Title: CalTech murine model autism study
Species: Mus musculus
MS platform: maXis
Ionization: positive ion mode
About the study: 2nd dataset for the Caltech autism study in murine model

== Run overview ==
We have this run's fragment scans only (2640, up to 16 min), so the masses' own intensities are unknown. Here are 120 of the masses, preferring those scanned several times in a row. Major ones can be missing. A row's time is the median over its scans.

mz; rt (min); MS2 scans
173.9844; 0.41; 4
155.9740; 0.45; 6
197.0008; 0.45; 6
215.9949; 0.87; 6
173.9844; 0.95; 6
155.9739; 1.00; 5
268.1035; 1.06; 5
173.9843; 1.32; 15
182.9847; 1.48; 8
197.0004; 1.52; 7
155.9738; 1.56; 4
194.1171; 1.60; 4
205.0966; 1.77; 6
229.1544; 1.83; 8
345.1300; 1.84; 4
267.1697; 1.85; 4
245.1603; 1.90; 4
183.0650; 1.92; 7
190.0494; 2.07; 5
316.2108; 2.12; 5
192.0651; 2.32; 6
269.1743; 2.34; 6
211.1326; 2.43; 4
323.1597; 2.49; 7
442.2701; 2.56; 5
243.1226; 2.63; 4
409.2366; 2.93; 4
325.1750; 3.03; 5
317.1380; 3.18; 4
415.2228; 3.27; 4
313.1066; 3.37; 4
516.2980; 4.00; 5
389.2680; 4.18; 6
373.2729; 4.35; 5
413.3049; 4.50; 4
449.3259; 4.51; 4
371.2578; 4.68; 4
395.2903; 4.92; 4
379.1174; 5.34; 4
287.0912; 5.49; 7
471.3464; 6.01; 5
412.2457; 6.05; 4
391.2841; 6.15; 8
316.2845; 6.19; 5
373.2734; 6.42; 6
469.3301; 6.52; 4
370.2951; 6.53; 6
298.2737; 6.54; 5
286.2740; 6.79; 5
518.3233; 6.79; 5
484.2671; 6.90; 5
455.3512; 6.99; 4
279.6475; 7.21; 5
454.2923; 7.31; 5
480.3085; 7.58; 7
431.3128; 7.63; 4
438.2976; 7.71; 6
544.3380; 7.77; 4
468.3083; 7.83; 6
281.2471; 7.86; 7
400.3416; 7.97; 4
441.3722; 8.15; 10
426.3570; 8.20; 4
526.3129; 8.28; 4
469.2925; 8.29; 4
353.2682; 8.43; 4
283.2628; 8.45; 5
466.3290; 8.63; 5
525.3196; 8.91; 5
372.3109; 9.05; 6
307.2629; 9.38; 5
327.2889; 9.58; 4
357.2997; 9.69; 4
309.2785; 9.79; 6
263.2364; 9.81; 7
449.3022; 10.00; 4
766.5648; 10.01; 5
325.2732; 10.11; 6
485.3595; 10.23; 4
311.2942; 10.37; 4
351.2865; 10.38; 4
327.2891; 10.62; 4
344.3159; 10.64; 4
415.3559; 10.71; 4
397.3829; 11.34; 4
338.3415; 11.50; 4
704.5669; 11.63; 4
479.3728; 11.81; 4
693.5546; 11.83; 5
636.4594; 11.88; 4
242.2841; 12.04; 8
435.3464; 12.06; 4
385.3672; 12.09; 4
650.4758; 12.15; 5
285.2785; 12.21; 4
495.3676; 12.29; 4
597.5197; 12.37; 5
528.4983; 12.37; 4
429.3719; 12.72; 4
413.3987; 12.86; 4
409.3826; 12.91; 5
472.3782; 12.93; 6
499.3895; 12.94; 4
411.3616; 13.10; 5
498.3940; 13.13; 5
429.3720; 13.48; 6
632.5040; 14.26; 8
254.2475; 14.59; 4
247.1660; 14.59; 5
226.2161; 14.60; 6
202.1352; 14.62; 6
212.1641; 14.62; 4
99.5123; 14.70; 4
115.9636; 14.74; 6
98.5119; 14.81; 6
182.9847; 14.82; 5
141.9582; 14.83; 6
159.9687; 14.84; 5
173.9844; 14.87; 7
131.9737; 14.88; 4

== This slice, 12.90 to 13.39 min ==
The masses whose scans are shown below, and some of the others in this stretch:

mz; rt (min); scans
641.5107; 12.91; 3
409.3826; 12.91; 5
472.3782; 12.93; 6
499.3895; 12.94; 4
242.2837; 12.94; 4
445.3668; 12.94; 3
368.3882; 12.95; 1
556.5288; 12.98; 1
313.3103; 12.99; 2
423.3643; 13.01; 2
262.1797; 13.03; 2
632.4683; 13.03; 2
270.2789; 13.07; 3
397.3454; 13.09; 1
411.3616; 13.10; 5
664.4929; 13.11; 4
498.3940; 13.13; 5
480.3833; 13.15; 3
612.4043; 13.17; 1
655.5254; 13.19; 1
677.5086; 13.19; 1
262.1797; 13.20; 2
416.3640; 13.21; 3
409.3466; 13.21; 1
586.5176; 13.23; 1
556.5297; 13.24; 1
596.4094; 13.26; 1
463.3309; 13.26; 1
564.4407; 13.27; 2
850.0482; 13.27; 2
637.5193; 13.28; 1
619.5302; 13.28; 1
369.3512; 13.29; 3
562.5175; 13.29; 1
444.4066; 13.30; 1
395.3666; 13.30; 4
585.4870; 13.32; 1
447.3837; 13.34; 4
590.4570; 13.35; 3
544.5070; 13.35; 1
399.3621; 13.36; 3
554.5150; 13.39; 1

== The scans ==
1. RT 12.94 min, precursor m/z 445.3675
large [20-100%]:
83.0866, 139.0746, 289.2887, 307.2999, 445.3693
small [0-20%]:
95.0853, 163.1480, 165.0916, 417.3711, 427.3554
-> Neutral losses: H2O to 427.3554, CO to 417.3711. Small ions: 163.1480 C12H19+, 95.0853 C7H11+. Formula: undetermined. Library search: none.

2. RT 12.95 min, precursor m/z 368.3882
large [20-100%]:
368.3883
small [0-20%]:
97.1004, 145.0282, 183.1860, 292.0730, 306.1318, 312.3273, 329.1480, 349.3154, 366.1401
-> Best ion formula, uncertain: C24H50NO+. This spectrum alone may not be enough to confirm it.

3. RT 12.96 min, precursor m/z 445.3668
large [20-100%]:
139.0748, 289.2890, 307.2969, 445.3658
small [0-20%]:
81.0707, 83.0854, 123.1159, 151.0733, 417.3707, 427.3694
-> Best ion formula, uncertain: C29H49O3+.

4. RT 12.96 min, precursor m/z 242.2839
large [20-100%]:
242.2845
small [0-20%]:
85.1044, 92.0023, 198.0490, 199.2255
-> The ion is C16H36N+.

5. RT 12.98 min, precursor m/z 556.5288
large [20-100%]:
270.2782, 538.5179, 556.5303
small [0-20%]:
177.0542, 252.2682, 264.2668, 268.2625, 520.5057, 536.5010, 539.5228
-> Likely formula C34H69NO4 ([M+H]+, ion C34H70NO4+).
Peak formulas, by exact mass:
  556.5303 precursor
  538.5179 C34H68NO3+ loss of H2O
  520.5057 C34H66NO2+ loss of 2 H2O
  270.2782 C17H36NO+
  268.2625 C17H34NO+
  264.2668 C18H34N+
  252.2682 C17H34N+

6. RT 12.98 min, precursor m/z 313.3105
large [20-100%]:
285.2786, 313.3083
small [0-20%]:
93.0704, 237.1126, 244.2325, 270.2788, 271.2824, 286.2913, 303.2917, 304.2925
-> Likely formula C20H40O2 ([M+H]+, ion C20H41O2+). Likely class: Fatty Acyls.
Ranked candidates for C20H40O2 [M+H]+:
  ethyl stearate, CCCCCCCCCCCCCCCCCC(=O)OCC (0.47)
  something else (0.53)
Peak formulas, by exact mass:
  313.3083 precursor
  285.2786 C18H37O2+ loss of C2H4
  93.0704 C7H9+

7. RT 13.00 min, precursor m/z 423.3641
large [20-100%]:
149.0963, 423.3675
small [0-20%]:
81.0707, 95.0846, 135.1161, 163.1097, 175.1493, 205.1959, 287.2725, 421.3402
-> Small ions: 135.1161 C10H15+, 95.0846 C7H11+. Formula: undetermined. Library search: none.

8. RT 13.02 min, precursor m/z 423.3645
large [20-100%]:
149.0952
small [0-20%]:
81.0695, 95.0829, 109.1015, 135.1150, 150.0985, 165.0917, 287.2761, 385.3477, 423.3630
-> Small ions: 149.0952 C10H13O+, 81.0695 C6H9+. Formula: undetermined. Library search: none.

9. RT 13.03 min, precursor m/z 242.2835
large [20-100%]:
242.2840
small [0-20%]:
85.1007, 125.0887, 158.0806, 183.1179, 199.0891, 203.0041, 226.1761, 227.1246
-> Best ion formula, uncertain: C16H36N+.

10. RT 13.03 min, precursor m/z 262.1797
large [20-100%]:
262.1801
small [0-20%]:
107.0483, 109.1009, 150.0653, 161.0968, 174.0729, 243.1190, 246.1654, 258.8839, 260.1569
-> Best ion formula, uncertain: C16H24NO2+.

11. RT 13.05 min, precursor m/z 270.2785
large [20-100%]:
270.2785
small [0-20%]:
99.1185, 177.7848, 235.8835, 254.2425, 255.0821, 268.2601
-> Best ion formula, uncertain: C17H36NO+. A better scan would help confirm this.

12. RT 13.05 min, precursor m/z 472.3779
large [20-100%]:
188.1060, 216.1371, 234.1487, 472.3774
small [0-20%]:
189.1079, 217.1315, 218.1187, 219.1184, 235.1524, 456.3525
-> Best ion formula, uncertain: C30H50NO3+.
Peak formulas, by exact mass:
  472.3774 precursor
  234.1487 C14H20NO2+
  216.1371 C14H18NO+
  188.1060 C12H14NO+

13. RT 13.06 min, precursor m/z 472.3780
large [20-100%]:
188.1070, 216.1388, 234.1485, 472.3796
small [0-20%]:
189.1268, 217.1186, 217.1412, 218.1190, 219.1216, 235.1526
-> Best ion formula, uncertain: C30H50NO3+. A better scan would help confirm this.

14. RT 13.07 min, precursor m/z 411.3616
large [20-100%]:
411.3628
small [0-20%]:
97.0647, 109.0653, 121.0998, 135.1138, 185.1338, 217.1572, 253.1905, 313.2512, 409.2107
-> Best ion formula, uncertain: C29H47O+.
Ranked candidates for C29H46O [M+H]+:
  Stigmasta-4,22-dien-3-one, CCC(C=CC(C)C1CCC2C3CCC4=CC(=O)CCC4(C)C3CCC12C)C(C)C (0.17)
  CC(C)=C(C)CCC(C)C1CCC2C3C(C)CC4=CC(=O)CCC4(C)C3CCC12C (0.07)
  CC=C(CCC(C)C1CCC2C3CCC4=CC(=O)CCC4(C)C3CCC12C)C(C)C (0.03)
  CCC(=CCC(C)C)C(C)C1CCC2C3CCC4=CC(=O)CCC4(C)C3CCC12C (0.03)
  something else (0.70)
Peak formulas, by exact mass:
  411.3628 precursor
  313.2512 C22H33O+ loss of C7H14
  217.1572 C15H21O+ loss of C14H26
  121.0998 C9H13+
  109.0653 C7H9O+
  97.0647 C6H9O+

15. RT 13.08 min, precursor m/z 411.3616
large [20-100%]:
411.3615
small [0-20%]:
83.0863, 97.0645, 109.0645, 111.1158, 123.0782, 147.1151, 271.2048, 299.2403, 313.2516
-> The ion is C29H47O+. Likely class: Steroids and steroid derivatives.
Ranked candidates for C29H46O [M+H]+:
  Stigmasta-4,22-dien-3-one, CCC(C=CC(C)C1CCC2C3CCC4=CC(=O)CCC4(C)C3CCC12C)C(C)C (0.14)
  C=C(CCC(C)C1CCC2C3CCC4=CC(=O)CCC4(C)C3CCC12C)C(C)(C)C (0.09)
  C=C(C)C(C)(C)CCC(C)C1CCC2C3CCC4=CC(=O)CCC4(C)C3CCC12C (0.08)
  CCC(=CCC(C)C)C(C)C1CCC2C3CCC4=CC(=O)CCC4(C)C3CCC12C (0.04)
  something else (0.65)
Peak formulas, by exact mass:
  411.3615 precursor
  313.2516 C22H33O+ loss of C7H14
  271.2048 C19H27O+ loss of C10H20
  111.1158 C8H15+
  109.0645 C7H9O+
  97.0645 C6H9O+

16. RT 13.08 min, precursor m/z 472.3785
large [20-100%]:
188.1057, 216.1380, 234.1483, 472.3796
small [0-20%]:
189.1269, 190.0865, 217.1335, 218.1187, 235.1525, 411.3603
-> Tentative formulas, best first: C30H50NO3+ 0.75. Top candidate: [M+H]+ of C30H49NO3. Under C30H50NO3+: fragments: 411.3603 C29H47O+, 234.1483 C14H20NO2+, 216.1380 C14H18NO+, 190.0865 C11H12NO2+, 189.1269 C13H17O+, 188.1057 C12H14NO+. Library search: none.

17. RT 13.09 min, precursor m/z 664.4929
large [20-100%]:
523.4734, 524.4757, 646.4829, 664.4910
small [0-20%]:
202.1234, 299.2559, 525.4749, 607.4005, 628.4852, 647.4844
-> Best ion formula, uncertain: C42H66NO5+.
Peak formulas, by exact mass:
  664.4910 precursor
  646.4829 C42H64NO4+ loss of H2O
  523.4734 C36H61NO+•
  299.2559 C18H35O3+

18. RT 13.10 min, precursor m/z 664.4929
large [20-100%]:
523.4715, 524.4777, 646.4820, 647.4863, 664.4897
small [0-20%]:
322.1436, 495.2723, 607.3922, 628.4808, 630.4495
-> Best ion formula, uncertain: C42H66NO5+.

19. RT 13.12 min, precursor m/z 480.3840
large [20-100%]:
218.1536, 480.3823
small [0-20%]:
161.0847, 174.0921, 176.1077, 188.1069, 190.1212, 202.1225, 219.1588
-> Tentative formulas, best first: C32H50NO2+ 0.44. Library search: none.

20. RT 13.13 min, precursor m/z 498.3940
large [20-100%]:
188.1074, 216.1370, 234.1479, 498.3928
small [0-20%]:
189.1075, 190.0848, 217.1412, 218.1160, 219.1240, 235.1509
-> Best ion formula, uncertain: C32H52NO3+.
Peak formulas, by exact mass:
  498.3928 precursor
  234.1479 C14H20NO2+
  218.1160 C13H16NO2+
  216.1370 C14H18NO+
  190.0848 C11H12NO2+

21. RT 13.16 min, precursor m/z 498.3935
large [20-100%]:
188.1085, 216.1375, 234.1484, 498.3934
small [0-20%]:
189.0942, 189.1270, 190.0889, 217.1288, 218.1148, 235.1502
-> Best ion formula, uncertain: C32H52NO3+.
Peak formulas, by exact mass:
  498.3934 precursor
  234.1484 C14H20NO2+
  216.1375 C14H18NO+
  189.1270 C13H17O+

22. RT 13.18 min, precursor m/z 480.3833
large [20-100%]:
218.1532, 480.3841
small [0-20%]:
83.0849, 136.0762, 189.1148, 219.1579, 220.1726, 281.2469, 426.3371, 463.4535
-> Small ions: 83.0849 C6H11+. Tentative formulas, best first: C32H50NO2+ 0.41. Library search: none.

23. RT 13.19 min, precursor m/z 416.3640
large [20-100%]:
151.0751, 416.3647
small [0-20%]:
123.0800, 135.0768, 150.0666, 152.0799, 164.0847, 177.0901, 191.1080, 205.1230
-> Small ions: 151.0751 C9H11O2+, 123.0800 C8H11O+. Tentative formulas, best first: C24H51NO2P+ 0.11. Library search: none.

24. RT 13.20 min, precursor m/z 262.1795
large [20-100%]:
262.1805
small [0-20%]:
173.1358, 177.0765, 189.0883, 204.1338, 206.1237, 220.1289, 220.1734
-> Best ion formula, uncertain: C16H24NO2+.

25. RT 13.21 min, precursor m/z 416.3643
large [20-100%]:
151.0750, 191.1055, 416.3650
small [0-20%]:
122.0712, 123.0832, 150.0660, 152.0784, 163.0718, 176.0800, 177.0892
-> Small ions: 151.0750 C9H11O2+, 122.0712 C6H8N3+. Formula: undetermined. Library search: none.

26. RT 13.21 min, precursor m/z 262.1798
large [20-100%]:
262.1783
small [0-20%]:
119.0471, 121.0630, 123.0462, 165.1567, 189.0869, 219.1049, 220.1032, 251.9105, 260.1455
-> Best ion formula, uncertain: C16H24NO2+. A better scan would help confirm this.

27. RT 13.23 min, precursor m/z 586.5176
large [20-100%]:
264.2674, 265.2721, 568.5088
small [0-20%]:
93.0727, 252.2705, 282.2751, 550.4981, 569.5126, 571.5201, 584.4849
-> Tentative formulas, best first: C38H68NO3+ 0.94. Top candidate: [M+H]+ of C38H67NO3. Under C38H68NO3+: peaks explained: 568.5088 C38H66NO2+, 550.4981 C38H64NO+, 264.2674 C18H34N+. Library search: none.

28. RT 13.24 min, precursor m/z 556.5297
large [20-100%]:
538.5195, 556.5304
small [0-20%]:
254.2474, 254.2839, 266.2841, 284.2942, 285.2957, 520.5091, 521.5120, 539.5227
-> The ion is C34H70NO4+.

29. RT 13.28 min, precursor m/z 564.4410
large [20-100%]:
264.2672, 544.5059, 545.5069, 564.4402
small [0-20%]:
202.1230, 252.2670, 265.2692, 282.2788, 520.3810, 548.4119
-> Formula: undetermined. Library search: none.

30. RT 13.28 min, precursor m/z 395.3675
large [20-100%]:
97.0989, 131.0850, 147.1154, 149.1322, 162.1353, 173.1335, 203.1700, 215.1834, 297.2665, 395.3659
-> The ion is C29H47+. A better scan would help confirm this. Some main peaks are unassigned, so the spectrum may be mixed.

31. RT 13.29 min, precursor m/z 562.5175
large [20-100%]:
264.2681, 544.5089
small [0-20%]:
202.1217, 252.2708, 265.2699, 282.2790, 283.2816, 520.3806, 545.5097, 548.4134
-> The fragments point to ceramide: Cer 18:1;O2/18:2, C36H67NO3, [M+H]+. Double-bond positions are not determined.
Peak formulas, by exact mass:
  544.5089 C36H66NO2+ loss of H2O
  282.2790 C18H36NO+
  264.2681 C18H34N+
  202.1217 C13H16NO+

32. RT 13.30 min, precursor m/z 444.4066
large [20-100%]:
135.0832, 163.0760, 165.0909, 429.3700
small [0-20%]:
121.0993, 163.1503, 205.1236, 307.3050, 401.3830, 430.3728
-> Small ions: 165.0909 C10H13O2+. Formula: undetermined. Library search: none.

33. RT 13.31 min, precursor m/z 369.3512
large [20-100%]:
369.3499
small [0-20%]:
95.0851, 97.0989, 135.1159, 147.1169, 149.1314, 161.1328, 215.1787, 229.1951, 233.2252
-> Tentatively Cholesterol, CC(C)CCCC(C)C1CCC2C3CC=C4CC(O)CCC4(C)C3CCC12C or a related isomer (C27H46O, [M+H-H2O]+).
Ranked candidates for C27H46O [M+H-H2O]+:
  Cholesterol, CC(C)CCCC(C)C1CCC2C3CC=C4CC(O)CCC4(C)C3CCC12C (0.33)
  something else (0.67)
Peak formulas, by exact mass:
  369.3499 precursor
  233.2252 C17H29+ loss of C10H16
  229.1951 C17H25+ loss of C10H20
  215.1787 C16H23+ loss of C11H22
  161.1328 C12H17+
  149.1314 C11H17+
  147.1169 C11H15+
  135.1159 C10H15+
  95.0851 C7H11+

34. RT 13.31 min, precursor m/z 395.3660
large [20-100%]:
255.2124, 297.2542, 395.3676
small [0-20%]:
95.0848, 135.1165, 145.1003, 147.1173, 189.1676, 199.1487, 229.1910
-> Best ion formula, uncertain: C29H47+.

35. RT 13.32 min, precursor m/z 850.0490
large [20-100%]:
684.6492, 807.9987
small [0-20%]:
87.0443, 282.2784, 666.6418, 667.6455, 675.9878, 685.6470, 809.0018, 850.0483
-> Neutral losses: C3H6 to 807.9987. Small ions: 87.0443 C4H7O2+. Formula: undetermined. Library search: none.

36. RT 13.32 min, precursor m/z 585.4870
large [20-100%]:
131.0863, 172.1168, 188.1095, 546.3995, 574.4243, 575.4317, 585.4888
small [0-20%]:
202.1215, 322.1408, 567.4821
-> Best ion formula, uncertain: C38H65O4+. Some main peaks are unassigned, so the spectrum may be mixed.

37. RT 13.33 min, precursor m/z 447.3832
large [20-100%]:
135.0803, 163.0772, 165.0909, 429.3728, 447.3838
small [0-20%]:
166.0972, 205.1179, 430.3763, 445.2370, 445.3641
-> Likely formula C29H50O3 ([M+H]+, ion C29H51O3+). A better scan would help confirm this.
Ranked candidates for C29H50O3 [M+H]+:
  Tocopherylquinone, CC1=C(C)C(=O)C(CCC(C)(O)CCCC(C)CCCC(C)CCCC(C)C)=C(C)C1=O (0.30)
  Cc1c(O)c(C)c2c(c1CO)OC(C)(CCCC(C)CCCC(C)CCCC(C)C)CC2 (0.08)
  13-hydroxy-alpha-tocopherol, Cc1c(C)c2c(c(C)c1O)CCC(C)(CCCC(C)CCCC(C)CCCC(C)CO)O2 (0.06)
  Cc1c(C)c2c(c(C)c1O)CCC(C)(CCCC(C)CC(O)CC(C)CCCC(C)C)O2 (0.05)
  Cc1c(C)c2c(c(C)c1O)CCC(C)(CCCC(C)CCCC(C)CCCC(C)(C)O)O2 (0.03)
  something else (0.48)
Peak formulas, by exact mass:
  447.3838 precursor
  165.0909 C10H13O2+
  135.0803 C9H11O+

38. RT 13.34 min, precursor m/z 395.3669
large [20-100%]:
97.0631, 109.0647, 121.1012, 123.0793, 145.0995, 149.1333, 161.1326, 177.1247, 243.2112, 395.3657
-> The ion is C29H47+. A better scan would help confirm this. Some main peaks are unassigned, so the spectrum may be mixed.

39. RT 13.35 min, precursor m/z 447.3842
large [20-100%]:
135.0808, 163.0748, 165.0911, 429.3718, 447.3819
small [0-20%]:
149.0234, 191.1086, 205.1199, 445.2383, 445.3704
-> Likely formula C29H50O3 ([M+H]+, ion C29H51O3+). A better scan would help confirm this.
Ranked candidates for C29H50O3 [M+H]+:
  Tocopherylquinone, CC1=C(C)C(=O)C(CCC(C)(O)CCCC(C)CCCC(C)CCCC(C)C)=C(C)C1=O (0.30)
  Cc1c(O)c(C)c2c(c1CO)OC(C)(CCCC(C)CCCC(C)CCCC(C)C)CC2 (0.08)
  13-hydroxy-alpha-tocopherol, Cc1c(C)c2c(c(C)c1O)CCC(C)(CCCC(C)CCCC(C)CCCC(C)CO)O2 (0.06)
  Cc1c(C)c2c(c(C)c1O)CCC(C)(CCCC(C)CC(O)CC(C)CCCC(C)C)O2 (0.05)
  Cc1c(C)c2c(c(C)c1O)CCC(C)(CCCC(C)CCCC(C)CCCC(C)(C)O)O2 (0.03)
  something else (0.48)
Peak formulas, by exact mass:
  447.3819 precursor
  429.3718 C29H49O2+ loss of H2O
  165.0911 C10H13O2+
  163.0748 C10H11O2+
  135.0808 C9H11O+

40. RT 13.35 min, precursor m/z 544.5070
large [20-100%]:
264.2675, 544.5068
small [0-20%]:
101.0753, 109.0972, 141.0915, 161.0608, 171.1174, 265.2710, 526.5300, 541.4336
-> Comes out with scan 31, and together they fit one molecule, C36H67NO3, as [M+H]+ there and [M+H-H2O]+ here. That would make the ion C36H66NO2+.
Peak formulas, by exact mass:
  544.5068 precursor
  264.2675 C18H34N+

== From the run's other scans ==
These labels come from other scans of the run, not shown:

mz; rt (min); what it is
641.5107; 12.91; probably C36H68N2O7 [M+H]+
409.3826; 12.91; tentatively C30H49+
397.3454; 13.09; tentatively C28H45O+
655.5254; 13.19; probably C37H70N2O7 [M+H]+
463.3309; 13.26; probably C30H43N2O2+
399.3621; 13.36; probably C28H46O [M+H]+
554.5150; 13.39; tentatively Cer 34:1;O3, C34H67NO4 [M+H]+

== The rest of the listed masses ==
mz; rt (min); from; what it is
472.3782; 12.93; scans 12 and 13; tentatively C30H50NO3+
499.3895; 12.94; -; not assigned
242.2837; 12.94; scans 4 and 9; probably C16H36N+
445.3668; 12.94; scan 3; tentatively C29H49O3+
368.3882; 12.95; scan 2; tentatively C24H50NO+
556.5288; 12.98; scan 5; probably C34H69NO4 [M+H]+
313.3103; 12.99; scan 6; probably C20H40O2 [M+H]+
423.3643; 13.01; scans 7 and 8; not assigned
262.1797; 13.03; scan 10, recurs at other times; tentatively C16H24NO2+ (perhaps background, or a peak's tail)
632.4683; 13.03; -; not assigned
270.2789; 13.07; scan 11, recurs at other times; tentatively C17H36NO+ (perhaps background, or a peak's tail)
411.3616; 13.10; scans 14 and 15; tentatively C29H47O+
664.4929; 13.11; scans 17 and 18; tentatively C42H66NO5+
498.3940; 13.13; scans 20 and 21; tentatively C32H52NO3+
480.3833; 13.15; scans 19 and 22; not assigned
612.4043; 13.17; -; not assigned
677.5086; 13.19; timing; probably [M+Na]+ of the molecule that gives 655.5254 (C37H70N2O7)
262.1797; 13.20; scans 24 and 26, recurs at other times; tentatively C16H24NO2+ (perhaps background, or a peak's tail)
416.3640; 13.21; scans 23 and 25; not assigned
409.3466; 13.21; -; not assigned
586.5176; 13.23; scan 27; not assigned
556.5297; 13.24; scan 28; probably C34H70NO4+
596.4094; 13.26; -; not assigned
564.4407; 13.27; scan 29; not assigned
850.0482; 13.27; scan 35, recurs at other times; not assigned (perhaps background, or a peak's tail)
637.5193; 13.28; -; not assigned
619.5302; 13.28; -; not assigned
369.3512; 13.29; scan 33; tentatively Cholesterol or an isomer, C27H46O [M+H-H2O]+
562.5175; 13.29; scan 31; Cer 18:1;O2/18:2, C36H67NO3 [M+H]+
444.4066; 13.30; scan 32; not assigned
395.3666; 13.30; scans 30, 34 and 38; probably C29H47+ (the spectrum may be mixed)
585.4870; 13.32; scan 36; tentatively C38H65O4+ (the spectrum may be mixed)
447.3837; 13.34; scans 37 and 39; probably C29H50O3 [M+H]+
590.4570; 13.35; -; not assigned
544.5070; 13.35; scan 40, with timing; probably [M+H-H2O]+ of the molecule that gives 562.5175 (Cer 18:1;O2/18:2)

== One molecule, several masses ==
- At 13.19 min, 2 masses probably come from one molecule, C37H70N2O7: 655.5254 [M+H]+ and 677.5086 [M+Na]+.
- At 13.29 min, 2 masses probably come from one molecule, Cer 18:1;O2/18:2 (C36H67NO3): 562.5175 [M+H]+ and 544.5070 [M+H-H2O]+.